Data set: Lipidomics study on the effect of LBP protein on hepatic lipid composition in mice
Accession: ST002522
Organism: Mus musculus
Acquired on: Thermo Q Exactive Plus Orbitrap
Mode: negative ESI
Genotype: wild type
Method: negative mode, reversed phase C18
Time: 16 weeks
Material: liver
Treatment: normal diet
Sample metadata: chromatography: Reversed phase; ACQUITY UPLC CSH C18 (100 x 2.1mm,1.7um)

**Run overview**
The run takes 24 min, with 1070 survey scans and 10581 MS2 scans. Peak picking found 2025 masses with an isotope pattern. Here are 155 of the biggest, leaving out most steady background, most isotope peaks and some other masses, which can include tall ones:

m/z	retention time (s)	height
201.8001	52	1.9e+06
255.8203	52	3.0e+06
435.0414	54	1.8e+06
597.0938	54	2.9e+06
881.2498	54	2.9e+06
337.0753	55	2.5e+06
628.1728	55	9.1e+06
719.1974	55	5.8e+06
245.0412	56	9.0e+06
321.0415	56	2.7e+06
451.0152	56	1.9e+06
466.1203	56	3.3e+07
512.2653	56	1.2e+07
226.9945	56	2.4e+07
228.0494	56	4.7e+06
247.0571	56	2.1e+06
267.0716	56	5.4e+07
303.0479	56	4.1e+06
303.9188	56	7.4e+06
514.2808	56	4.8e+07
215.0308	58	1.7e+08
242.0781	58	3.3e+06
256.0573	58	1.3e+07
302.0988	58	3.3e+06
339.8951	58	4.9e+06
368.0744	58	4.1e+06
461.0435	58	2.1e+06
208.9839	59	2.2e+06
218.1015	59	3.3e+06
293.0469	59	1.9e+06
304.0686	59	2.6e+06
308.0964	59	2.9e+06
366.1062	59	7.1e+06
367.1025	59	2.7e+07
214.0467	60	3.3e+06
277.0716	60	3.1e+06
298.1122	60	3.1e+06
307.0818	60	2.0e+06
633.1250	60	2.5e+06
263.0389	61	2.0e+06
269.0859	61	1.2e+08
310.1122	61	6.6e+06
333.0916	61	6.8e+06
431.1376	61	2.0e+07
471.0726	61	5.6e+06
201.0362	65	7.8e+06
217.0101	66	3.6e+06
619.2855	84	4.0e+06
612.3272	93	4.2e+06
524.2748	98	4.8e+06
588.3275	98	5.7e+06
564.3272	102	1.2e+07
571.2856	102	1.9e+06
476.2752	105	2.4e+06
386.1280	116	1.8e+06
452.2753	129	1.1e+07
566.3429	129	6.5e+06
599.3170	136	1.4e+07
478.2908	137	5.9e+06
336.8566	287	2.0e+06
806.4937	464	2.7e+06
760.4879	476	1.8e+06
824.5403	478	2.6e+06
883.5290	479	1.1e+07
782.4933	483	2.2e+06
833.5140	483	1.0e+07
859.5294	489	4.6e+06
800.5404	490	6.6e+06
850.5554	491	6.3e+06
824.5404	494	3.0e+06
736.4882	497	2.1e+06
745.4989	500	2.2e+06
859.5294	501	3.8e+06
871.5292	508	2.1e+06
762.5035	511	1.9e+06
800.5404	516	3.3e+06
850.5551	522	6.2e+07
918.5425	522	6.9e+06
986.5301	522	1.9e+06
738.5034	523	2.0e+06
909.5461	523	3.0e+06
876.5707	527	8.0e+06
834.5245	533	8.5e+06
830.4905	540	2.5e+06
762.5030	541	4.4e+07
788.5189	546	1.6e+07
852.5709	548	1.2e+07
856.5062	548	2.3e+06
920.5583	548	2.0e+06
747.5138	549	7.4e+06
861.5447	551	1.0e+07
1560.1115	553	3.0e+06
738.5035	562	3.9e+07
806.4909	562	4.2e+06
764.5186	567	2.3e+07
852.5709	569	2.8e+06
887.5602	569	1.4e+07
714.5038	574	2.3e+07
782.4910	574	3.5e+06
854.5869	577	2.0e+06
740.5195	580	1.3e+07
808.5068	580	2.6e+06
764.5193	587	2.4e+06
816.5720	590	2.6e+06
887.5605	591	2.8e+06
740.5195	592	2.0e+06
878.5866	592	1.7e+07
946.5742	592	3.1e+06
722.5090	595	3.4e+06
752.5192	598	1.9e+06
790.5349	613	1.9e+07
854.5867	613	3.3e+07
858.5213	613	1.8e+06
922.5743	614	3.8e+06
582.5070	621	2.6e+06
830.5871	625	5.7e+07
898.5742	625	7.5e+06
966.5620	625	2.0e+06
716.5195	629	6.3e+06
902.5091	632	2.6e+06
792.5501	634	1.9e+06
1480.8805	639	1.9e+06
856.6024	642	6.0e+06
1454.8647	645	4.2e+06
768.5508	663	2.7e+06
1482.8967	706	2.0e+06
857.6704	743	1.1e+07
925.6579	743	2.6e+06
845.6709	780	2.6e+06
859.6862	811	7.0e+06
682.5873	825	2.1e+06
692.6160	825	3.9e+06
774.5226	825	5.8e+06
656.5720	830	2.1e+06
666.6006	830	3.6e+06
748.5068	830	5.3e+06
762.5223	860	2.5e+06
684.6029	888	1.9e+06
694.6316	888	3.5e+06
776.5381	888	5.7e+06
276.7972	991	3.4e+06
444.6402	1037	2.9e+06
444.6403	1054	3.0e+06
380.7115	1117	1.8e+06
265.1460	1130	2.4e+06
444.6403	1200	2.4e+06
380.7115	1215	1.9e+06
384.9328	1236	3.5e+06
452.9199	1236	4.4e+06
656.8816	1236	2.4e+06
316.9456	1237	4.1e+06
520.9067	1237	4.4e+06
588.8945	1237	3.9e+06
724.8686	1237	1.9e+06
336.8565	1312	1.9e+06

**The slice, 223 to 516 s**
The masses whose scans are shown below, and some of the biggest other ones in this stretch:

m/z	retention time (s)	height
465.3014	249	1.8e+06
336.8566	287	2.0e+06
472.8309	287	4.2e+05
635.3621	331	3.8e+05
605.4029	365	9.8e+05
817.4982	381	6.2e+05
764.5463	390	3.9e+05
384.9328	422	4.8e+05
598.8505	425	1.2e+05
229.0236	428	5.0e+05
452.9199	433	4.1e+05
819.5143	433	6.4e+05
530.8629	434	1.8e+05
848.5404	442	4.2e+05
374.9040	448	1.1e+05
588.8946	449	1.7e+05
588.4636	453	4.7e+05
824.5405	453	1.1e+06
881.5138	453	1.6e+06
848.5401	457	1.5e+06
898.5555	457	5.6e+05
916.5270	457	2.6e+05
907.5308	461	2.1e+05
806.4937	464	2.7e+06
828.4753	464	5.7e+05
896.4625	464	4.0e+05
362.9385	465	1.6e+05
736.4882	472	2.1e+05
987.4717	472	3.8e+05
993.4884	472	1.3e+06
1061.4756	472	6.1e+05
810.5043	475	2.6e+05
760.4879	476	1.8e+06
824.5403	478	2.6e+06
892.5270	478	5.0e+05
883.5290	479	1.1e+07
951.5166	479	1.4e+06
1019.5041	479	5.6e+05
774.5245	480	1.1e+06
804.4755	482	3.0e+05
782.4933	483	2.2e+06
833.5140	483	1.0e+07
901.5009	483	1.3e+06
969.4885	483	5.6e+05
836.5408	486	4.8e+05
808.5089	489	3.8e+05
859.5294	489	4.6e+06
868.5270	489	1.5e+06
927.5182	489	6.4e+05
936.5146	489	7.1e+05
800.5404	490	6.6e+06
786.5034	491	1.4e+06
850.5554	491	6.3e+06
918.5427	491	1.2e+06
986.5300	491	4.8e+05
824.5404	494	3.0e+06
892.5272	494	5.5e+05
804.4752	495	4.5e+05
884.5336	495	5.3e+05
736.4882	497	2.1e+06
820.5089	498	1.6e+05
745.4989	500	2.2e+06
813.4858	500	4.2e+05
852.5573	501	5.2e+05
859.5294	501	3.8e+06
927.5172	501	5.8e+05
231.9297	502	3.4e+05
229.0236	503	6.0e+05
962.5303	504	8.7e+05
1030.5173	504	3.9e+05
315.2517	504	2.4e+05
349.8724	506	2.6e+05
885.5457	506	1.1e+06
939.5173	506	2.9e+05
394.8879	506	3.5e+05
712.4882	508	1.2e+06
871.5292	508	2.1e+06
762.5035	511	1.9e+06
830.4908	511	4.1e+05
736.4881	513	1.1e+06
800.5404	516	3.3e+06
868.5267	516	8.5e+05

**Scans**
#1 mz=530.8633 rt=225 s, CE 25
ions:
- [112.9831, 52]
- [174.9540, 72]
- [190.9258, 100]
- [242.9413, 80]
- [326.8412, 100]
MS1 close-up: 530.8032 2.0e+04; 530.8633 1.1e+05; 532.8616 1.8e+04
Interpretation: Likely inorganic or metal-containing ion.

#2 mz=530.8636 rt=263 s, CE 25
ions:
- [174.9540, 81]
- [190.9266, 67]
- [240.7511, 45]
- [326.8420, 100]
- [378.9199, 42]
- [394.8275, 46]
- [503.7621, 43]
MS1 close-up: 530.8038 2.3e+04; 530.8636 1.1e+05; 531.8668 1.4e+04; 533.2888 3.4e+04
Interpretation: Likely inorganic or metal-containing ion.

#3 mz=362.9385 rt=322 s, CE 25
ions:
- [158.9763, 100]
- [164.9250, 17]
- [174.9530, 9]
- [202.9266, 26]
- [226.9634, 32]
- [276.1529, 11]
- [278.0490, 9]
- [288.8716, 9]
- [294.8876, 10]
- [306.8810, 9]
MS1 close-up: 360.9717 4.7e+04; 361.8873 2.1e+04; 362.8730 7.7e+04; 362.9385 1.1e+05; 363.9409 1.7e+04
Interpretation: Likely inorganic or metal-containing ion.

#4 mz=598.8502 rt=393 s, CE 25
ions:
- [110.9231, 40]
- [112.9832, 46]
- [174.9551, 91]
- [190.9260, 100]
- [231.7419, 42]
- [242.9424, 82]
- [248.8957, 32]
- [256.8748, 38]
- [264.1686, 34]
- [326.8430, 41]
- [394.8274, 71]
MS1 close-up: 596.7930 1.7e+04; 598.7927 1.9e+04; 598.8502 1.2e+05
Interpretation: Likely inorganic or metal-containing ion.

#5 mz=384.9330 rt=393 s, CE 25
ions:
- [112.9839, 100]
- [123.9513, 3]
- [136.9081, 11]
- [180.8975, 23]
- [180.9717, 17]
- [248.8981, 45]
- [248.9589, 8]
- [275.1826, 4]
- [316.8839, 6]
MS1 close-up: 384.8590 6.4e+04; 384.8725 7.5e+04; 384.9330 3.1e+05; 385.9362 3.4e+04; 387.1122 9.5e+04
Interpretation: Likely inorganic or metal-containing ion.

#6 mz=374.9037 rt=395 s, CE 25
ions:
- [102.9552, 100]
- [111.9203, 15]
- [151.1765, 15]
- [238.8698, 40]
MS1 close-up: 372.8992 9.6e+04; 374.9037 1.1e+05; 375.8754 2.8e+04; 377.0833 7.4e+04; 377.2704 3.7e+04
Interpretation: Likely inorganic or metal-containing ion.

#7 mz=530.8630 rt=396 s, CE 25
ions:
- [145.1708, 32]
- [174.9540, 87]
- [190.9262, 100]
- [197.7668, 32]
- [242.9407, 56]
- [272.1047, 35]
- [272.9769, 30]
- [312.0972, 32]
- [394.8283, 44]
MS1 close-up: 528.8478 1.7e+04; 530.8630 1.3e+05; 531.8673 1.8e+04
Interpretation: Likely inorganic or metal-containing ion.

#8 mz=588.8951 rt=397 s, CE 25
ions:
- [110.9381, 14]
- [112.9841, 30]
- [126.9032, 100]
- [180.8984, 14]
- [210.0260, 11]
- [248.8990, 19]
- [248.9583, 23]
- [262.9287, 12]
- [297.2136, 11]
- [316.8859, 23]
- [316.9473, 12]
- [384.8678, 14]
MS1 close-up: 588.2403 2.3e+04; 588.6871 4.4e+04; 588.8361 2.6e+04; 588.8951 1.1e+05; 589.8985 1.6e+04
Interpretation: Likely inorganic or metal-containing ion.

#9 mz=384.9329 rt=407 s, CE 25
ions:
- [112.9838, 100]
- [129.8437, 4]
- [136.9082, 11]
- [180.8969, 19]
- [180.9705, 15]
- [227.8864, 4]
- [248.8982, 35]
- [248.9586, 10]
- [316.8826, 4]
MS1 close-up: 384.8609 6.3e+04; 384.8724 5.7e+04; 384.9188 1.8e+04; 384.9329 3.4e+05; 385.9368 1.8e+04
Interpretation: Likely inorganic or metal-containing ion.

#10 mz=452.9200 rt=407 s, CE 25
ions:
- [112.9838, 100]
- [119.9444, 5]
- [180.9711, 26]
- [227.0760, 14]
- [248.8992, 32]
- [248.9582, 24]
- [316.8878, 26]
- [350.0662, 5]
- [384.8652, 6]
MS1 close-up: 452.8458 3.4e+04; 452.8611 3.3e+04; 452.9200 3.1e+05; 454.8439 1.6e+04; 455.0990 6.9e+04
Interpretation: Likely inorganic or metal-containing ion.

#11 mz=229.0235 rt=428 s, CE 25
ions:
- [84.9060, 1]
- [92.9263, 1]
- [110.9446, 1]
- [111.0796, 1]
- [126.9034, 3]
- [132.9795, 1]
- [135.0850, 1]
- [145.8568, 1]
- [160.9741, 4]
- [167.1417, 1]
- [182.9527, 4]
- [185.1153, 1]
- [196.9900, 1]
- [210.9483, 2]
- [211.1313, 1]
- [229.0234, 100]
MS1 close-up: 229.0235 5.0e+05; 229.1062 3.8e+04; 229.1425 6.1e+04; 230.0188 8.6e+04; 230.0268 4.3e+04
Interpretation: Likely inorganic or metal-containing ion.

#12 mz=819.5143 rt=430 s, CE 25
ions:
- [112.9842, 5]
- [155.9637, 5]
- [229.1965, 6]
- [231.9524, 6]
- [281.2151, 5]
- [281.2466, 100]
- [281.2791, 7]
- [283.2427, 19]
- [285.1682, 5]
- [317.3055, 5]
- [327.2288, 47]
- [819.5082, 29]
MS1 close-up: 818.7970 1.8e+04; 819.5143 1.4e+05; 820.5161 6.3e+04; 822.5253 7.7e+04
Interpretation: Ion C46H76O10P-, likely [M-H]- of C46H77O10P; structure open. Class: Glycerophospholipids. A better scan would help confirm this.
Peak formulas, by exact mass:
281.2466 C18H33O2-
285.1682 C15H25O5-
327.2288 C15H36O5P-
819.5082 C46H76O10P- precursor

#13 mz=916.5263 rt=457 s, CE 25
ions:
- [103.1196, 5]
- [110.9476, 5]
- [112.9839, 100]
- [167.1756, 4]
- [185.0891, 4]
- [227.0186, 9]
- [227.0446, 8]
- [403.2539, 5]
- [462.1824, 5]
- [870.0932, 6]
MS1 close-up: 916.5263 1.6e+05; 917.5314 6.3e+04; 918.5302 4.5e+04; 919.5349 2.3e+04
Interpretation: Composition C48H80NNaO12P-; not identified further. Another ion of the same compound would help confirm this.
Peak formulas, by exact mass:
112.9839 C2H2NaO4-
227.0186 C9H7O7-
227.0446 C8H13NaO4P-

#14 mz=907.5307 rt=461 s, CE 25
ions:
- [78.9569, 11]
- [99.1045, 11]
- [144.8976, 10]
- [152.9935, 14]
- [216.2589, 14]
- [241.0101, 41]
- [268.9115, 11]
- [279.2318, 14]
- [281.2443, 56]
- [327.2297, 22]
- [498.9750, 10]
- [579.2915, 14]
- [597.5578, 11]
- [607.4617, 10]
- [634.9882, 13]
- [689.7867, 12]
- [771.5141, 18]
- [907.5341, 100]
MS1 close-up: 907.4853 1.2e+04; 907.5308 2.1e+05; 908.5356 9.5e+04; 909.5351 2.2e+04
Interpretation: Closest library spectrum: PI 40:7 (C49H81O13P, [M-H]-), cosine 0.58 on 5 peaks; too weak to name it.

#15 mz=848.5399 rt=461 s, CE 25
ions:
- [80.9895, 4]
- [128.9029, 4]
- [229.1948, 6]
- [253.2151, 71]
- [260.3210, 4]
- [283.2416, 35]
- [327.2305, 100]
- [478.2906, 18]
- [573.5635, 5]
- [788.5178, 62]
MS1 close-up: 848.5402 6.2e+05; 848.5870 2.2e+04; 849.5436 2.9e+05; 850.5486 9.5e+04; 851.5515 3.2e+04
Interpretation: Level 3: PC 16:1_22:6 | C46H78NO8P | [M+HCOO]-. Chain lengths come from the fragments; sn-positions and double-bond positions are open.
Peak formulas, by exact mass:
229.1948 C17H25-
253.2151 C16H29O2-
283.2416 C21H31-
327.2305 C22H31O2-
478.2906 C23H45NO7P-
788.5178 C45H75NO8P- (loss of C2H4O2)

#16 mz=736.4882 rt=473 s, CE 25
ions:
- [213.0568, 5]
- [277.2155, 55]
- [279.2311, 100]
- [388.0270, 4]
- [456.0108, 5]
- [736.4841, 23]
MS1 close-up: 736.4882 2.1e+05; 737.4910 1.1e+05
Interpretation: Ion C41H71NO8P-, likely [M-H]- of C41H72NO8P; structure open. Class: Glycerophospholipids.
Peak formulas, by exact mass:
277.2155 C18H29O2-
279.2311 C18H31O2-
736.4841 C41H71NO8P- precursor

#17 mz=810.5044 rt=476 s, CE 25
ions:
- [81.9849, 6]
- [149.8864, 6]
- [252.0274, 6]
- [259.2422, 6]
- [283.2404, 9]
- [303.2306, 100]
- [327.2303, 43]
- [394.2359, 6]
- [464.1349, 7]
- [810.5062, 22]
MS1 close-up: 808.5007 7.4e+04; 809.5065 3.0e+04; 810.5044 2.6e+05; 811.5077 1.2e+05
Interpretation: Ion C47H73NO8P-, likely [M-H]- of C47H74NO8P; structure open. Class: Glycerophospholipids.
Peak formulas, by exact mass:
283.2404 C21H31-
303.2306 C20H31O2-
327.2303 C22H31O2-
394.2359 C25H32NO3-
810.5062 C47H73NO8P- precursor

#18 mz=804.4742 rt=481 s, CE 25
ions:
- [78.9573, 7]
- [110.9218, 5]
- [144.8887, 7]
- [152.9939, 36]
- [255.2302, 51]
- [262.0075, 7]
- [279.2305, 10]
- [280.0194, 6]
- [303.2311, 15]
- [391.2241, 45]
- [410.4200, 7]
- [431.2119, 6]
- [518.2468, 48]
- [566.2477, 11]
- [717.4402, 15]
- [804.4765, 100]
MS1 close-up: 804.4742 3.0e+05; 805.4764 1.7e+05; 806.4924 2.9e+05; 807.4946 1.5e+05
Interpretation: Composition C42H72NNaO10P-; not identified further. Another ion of the same compound would help confirm this.
Peak formulas, by exact mass:
255.2302 C16H31O2-
262.0075 C6H10NNaO7P-
279.2305 C18H31O2-
303.2311 C20H31O2-
391.2241 C26H31O3-
566.2477 C28H41NO9P-
804.4765 C42H72NNaO10P- precursor

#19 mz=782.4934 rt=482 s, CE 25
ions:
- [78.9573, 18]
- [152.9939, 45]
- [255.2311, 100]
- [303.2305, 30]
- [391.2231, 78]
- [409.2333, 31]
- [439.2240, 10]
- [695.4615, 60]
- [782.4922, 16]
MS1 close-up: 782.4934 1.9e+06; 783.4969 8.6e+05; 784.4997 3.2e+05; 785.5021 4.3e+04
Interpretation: [M-H]- of PS 16:0_20:4, C42H74NO10P (rule-based lipid annotation). Double-bond positions are not determined.
Peak formulas, by exact mass:
152.9939 C3H6O5P-
255.2311 C16H31O2-
303.2305 C20H31O2-
391.2231 C19H36O6P-
409.2333 C19H38O7P-
695.4615 C39H68O8P- (loss of C3H5NO2)
782.4922 C42H73NO10P- precursor

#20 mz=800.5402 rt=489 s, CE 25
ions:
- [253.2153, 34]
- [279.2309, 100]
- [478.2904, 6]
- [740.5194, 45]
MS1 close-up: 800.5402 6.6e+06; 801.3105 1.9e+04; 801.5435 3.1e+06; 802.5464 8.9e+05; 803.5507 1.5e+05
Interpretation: PC 16:1_18:2, C42H78NO8P, [M+HCOO]-; phosphatidylcholine by its class-specific fragments.
Peak formulas, by exact mass:
253.2153 C16H29O2-
279.2309 C18H31O2-
478.2904 C23H45NO7P-
740.5194 C41H75NO8P- (loss of C2H4O2)

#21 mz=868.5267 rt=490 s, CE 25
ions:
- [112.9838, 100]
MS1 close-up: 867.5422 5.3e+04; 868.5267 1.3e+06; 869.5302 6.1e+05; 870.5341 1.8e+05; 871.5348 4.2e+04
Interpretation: Comes out with scan 20, and the two masses fit one molecule, C42H78NO8P, as [M+HCOO]- there and [M+HCOO+HCOONa]- here. That would make the ion C44H80NNaO12P-.
Peak formulas, by exact mass:
112.9838 C2H2NaO4-

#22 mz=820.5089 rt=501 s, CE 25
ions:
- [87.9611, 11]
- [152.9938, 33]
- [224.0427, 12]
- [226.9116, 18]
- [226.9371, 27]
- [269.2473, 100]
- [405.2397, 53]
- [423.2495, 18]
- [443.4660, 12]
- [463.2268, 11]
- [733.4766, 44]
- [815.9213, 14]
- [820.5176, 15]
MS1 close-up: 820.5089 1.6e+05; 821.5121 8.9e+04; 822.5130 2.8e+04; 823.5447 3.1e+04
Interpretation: [M-H]- of PS 39:6, C45H76NO10P.
Peak formulas, by exact mass:
152.9938 C3H6O5P-
269.2473 C17H33O2-
405.2397 C27H33O3-
733.4766 C42H70O8P- (loss of C3H5NO2)

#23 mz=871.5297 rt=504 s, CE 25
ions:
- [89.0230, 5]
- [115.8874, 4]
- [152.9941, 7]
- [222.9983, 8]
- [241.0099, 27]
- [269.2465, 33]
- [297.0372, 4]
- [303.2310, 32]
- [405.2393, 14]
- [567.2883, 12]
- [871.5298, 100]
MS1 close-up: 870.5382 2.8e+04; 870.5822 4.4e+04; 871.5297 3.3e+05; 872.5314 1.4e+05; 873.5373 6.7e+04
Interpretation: PI 17:0_20:4, C46H81O13P, [M-H]-; phosphatidylinositol by its class-specific fragments.
Peak formulas, by exact mass:
89.0230 C3H5O3-
152.9941 C3H6O5P-
241.0099 C6H10O8P-
269.2465 C17H33O2-
297.0372 C16H9O6-
303.2310 C20H31O2-
567.2883 C26H48O11P-
871.5298 C46H80O13P- precursor

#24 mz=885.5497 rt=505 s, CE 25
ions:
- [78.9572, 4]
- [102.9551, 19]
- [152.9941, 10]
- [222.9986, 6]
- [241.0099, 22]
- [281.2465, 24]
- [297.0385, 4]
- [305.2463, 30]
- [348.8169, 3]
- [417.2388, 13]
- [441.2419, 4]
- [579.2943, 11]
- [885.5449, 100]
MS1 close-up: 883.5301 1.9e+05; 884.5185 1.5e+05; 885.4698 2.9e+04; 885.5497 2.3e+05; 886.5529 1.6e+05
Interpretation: Composition C47H82O13P-; not identified further. Class: Glycerophospholipids.
Peak formulas, by exact mass:
152.9941 C3H6O5P-
222.9986 C6H8O7P-
241.0099 C6H10O8P-
281.2465 C18H33O2-
297.0385 C16H9O6-
305.2463 C20H33O2-
885.5449 C47H82O13P- precursor

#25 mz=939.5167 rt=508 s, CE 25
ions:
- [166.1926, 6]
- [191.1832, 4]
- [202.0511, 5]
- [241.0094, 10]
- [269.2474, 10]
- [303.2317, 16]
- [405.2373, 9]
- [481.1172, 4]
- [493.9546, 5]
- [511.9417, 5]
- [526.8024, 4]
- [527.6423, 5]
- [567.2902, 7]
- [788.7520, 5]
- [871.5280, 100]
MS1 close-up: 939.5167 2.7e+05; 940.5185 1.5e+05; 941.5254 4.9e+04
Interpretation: Elutes with scan 23, and together they fit one molecule, C46H81O13P, as [M-H]- there and [M-H+HCOONa]- here. [M-H+HCOONa]- of PI 37:4, C46H81O13P. Another ion of the same compound would help confirm this.
Peak formulas, by exact mass:
269.2474 C17H33O2-

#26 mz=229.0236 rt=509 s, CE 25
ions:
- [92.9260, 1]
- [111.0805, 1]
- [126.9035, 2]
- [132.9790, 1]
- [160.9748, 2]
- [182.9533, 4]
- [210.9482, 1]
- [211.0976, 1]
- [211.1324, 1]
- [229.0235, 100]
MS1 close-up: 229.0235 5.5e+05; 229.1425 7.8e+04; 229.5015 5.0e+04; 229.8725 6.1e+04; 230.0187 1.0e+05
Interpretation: Likely inorganic or metal-containing ion.

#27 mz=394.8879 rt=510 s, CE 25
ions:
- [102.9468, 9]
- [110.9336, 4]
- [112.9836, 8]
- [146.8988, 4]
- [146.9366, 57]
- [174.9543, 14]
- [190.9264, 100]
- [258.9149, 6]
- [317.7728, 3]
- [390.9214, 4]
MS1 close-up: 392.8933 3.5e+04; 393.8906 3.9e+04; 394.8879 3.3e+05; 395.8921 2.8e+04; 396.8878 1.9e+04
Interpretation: Likely inorganic or metal-containing ion.

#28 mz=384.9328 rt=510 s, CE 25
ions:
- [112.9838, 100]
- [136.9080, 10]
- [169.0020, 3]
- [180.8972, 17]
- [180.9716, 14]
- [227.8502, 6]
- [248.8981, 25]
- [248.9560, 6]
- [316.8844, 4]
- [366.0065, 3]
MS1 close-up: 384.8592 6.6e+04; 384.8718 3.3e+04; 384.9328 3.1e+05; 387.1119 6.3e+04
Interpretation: Likely inorganic or metal-containing ion.

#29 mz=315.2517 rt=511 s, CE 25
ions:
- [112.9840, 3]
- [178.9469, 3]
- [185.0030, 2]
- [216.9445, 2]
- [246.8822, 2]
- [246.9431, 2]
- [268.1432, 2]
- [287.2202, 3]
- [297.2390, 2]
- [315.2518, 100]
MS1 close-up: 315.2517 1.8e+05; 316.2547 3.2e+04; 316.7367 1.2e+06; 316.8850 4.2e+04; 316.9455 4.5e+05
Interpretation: Composition C18H35O4-; not identified further. A better scan would help confirm this.

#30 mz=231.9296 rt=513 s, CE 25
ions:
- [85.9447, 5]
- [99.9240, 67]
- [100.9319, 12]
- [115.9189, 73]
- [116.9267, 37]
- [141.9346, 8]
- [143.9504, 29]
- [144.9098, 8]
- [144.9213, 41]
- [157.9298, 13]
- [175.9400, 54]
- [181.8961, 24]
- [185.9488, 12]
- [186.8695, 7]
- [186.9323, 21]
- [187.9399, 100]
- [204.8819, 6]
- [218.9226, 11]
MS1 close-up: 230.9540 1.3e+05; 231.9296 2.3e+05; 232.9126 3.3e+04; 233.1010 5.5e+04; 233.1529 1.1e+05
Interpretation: Likely inorganic or metal-containing ion.

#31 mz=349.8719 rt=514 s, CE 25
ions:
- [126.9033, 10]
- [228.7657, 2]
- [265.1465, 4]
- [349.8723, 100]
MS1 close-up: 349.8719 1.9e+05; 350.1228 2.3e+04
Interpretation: Likely inorganic or metal-containing ion.

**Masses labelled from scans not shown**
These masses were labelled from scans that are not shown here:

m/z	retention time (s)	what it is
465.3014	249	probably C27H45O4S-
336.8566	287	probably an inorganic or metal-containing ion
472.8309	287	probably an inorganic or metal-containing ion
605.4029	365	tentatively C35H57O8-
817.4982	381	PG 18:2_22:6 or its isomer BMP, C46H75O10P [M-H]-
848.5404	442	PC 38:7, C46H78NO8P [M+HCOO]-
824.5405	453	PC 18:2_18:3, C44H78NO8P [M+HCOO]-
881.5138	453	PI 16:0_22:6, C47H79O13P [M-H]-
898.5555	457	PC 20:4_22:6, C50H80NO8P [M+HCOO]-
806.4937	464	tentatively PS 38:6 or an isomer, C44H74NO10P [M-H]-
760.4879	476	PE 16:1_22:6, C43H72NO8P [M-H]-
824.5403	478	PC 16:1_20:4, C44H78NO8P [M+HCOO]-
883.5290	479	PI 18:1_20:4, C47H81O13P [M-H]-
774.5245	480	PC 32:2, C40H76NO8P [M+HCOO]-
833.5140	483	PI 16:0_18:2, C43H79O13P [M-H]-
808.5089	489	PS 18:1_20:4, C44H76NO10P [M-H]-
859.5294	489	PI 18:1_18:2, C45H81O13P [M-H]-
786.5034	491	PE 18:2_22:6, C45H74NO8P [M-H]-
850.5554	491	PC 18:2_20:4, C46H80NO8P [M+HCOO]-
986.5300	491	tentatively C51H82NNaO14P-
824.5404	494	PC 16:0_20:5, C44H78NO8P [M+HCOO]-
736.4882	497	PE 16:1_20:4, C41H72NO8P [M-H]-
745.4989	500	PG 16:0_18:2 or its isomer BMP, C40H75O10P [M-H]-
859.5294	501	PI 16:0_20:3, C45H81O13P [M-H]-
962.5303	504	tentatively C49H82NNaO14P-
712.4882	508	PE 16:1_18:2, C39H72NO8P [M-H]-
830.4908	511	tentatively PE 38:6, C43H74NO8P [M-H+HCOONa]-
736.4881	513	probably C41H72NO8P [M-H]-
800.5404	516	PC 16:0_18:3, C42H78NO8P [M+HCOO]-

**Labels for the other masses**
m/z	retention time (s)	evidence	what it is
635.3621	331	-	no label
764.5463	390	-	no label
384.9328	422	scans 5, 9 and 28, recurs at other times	probably an inorganic or metal-containing ion (perhaps background, or a peak's tail)
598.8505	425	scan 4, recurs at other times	probably an inorganic or metal-containing ion (perhaps background, or a peak's tail)
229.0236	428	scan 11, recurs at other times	probably an inorganic or metal-containing ion (perhaps background, or a peak's tail)
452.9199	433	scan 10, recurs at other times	probably an inorganic or metal-containing ion (perhaps background, or a peak's tail)
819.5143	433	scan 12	probably C46H77O10P [M-H]-
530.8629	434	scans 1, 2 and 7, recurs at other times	probably an inorganic or metal-containing ion (perhaps background, or a peak's tail)
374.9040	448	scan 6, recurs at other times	probably an inorganic or metal-containing ion (perhaps background, or a peak's tail)
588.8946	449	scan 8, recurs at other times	probably an inorganic or metal-containing ion (perhaps background, or a peak's tail)
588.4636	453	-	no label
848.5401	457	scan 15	PC 16:1_22:6, C46H78NO8P [M+HCOO]-
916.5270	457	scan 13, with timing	probably [M+HCOO+HCOONa]- of the molecule that gives 848.5401 (PC 16:1_22:6)
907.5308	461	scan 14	no label
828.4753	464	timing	probably [M+Na-2H]- of the molecule that gives 806.4937 (tentatively PS 38:6 or an isomer)
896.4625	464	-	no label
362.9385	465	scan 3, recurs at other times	probably an inorganic or metal-containing ion (perhaps background, or a peak's tail)
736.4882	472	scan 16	probably C41H72NO8P [M-H]-
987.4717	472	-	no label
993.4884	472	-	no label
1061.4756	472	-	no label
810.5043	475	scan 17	probably C47H74NO8P [M-H]-
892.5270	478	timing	probably [M+HCOO+HCOONa]- of the molecule that gives 824.5403 (PC 16:1_20:4)
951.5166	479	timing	probably [M-H+HCOONa]- of the molecule that gives 883.5290 (PI 18:1_20:4)
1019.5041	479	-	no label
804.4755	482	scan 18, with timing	probably [M+Na-2H]- of the molecule that gives 782.4933 (PS 16:0_20:4)
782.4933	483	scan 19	PS 16:0_20:4, C42H74NO10P [M-H]-
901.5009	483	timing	probably [M-H+HCOONa]- of the molecule that gives 833.5140 (PI 16:0_18:2)
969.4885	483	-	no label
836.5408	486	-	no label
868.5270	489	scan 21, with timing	probably [M+HCOO+HCOONa]- of the molecule that gives 800.5404 (PC 16:1_18:2)
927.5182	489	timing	probably [M-H+HCOONa]- of the molecule that gives 859.5294 (PI 18:1_18:2)
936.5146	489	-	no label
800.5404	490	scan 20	PC 16:1_18:2, C42H78NO8P [M+HCOO]-
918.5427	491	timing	probably [M+HCOO+HCOONa]- of the molecule that gives 850.5554 (PC 18:2_20:4)
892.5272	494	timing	probably [M+HCOO+HCOONa]- of the molecule that gives 824.5404 (PC 16:0_20:5)
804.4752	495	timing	probably [M-H+HCOONa]- of the molecule that gives 736.4882 (PE 16:1_20:4)
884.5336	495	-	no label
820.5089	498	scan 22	PS 39:6, C45H76NO10P [M-H]-
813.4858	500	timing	probably [M-H+HCOONa]- of the molecule that gives 745.4989 (PG 16:0_18:2 or its isomer BMP)
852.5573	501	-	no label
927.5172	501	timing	probably [M-H+HCOONa]- of the molecule that gives 859.5294 (PI 16:0_20:3)
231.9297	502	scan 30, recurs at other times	probably an inorganic or metal-containing ion (perhaps background, or a peak's tail)
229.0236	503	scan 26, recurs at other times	probably an inorganic or metal-containing ion (perhaps background, or a peak's tail)
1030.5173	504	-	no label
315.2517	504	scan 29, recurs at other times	probably C18H35O4- (perhaps background, or a peak's tail)
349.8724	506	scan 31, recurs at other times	probably an inorganic or metal-containing ion (perhaps background, or a peak's tail)
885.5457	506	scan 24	C47H82O13P-
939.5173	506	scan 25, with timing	probably [M-H+HCOONa]- of the molecule that gives 871.5292 (PI 17:0_20:4)
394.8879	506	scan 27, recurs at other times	probably an inorganic or metal-containing ion (perhaps background, or a peak's tail)
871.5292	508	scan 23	PI 17:0_20:4, C46H81O13P [M-H]-
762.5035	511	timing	probably [M-H]- of the molecule that gives 830.4908 (tentatively PE 38:6)
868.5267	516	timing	probably [M+HCOO+HCOONa]- of the molecule that gives 800.5404 (PC 16:0_18:3)

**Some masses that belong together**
- At 457 s, 2 masses probably come from one molecule, PC 16:1_22:6 (C46H78NO8P): 848.5401 [M+HCOO]- and 916.5270 [M+HCOO+HCOONa]-.
- At 464 s, 2 masses probably come from one molecule, tentatively PS 38:6 or an isomer (C44H74NO10P): 806.4937 [M-H]- and 828.4753 [M+Na-2H]-.
- At 478 s, 2 masses probably come from one molecule, PC 16:1_20:4 (C44H78NO8P): 824.5403 [M+HCOO]- and 892.5270 [M+HCOO+HCOONa]-.
- At 479 s, 2 masses probably come from one molecule, PI 18:1_20:4 (C47H81O13P): 883.5290 [M-H]- and 951.5166 [M-H+HCOONa]-.
- At 483 s, 2 masses probably come from one molecule, PS 16:0_20:4 (C42H74NO10P): 782.4933 [M-H]- and 804.4755 [M+Na-2H]-.
- At 483 s, 2 masses probably come from one molecule, PI 16:0_18:2 (C43H79O13P): 833.5140 [M-H]- and 901.5009 [M-H+HCOONa]-.
- At 489 s, 2 masses probably come from one molecule, PI 18:1_18:2 (C45H81O13P): 859.5294 [M-H]- and 927.5182 [M-H+HCOONa]-.
- At 490 s, 2 masses probably come from one molecule, PC 16:1_18:2 (C42H78NO8P): 800.5404 [M+HCOO]- and 868.5270 [M+HCOO+HCOONa]-.
- At 491 s, 2 masses probably come from one molecule, PC 18:2_20:4 (C46H80NO8P): 850.5554 [M+HCOO]- and 918.5427 [M+HCOO+HCOONa]-.
- At 494 s, 2 masses probably come from one molecule, PC 16:0_20:5 (C44H78NO8P): 824.5404 [M+HCOO]- and 892.5272 [M+HCOO+HCOONa]-.
- At 497 s, 2 masses probably come from one molecule, PE 16:1_20:4 (C41H72NO8P): 736.4882 [M-H]- and 804.4752 [M-H+HCOONa]-.
- At 500 s, 2 masses probably come from one molecule, PG 16:0_18:2 or its isomer BMP (C40H75O10P): 745.4989 [M-H]- and 813.4858 [M-H+HCOONa]-.
- At 501 s, 2 masses probably come from one molecule, PI 16:0_20:3 (C45H81O13P): 859.5294 [M-H]- and 927.5172 [M-H+HCOONa]-.
- At 508 s, 2 masses probably come from one molecule, PI 17:0_20:4 (C46H81O13P): 871.5292 [M-H]- and 939.5173 [M-H+HCOONa]-.
- At 511 s, 2 masses probably come from one molecule, tentatively PE 38:6 (C43H74NO8P): 830.4908 [M-H+HCOONa]- and 762.5035 [M-H]-.
- At 516 s, 2 masses probably come from one molecule, PC 16:0_18:3 (C42H78NO8P): 800.5404 [M+HCOO]- and 868.5267 [M+HCOO+HCOONa]-.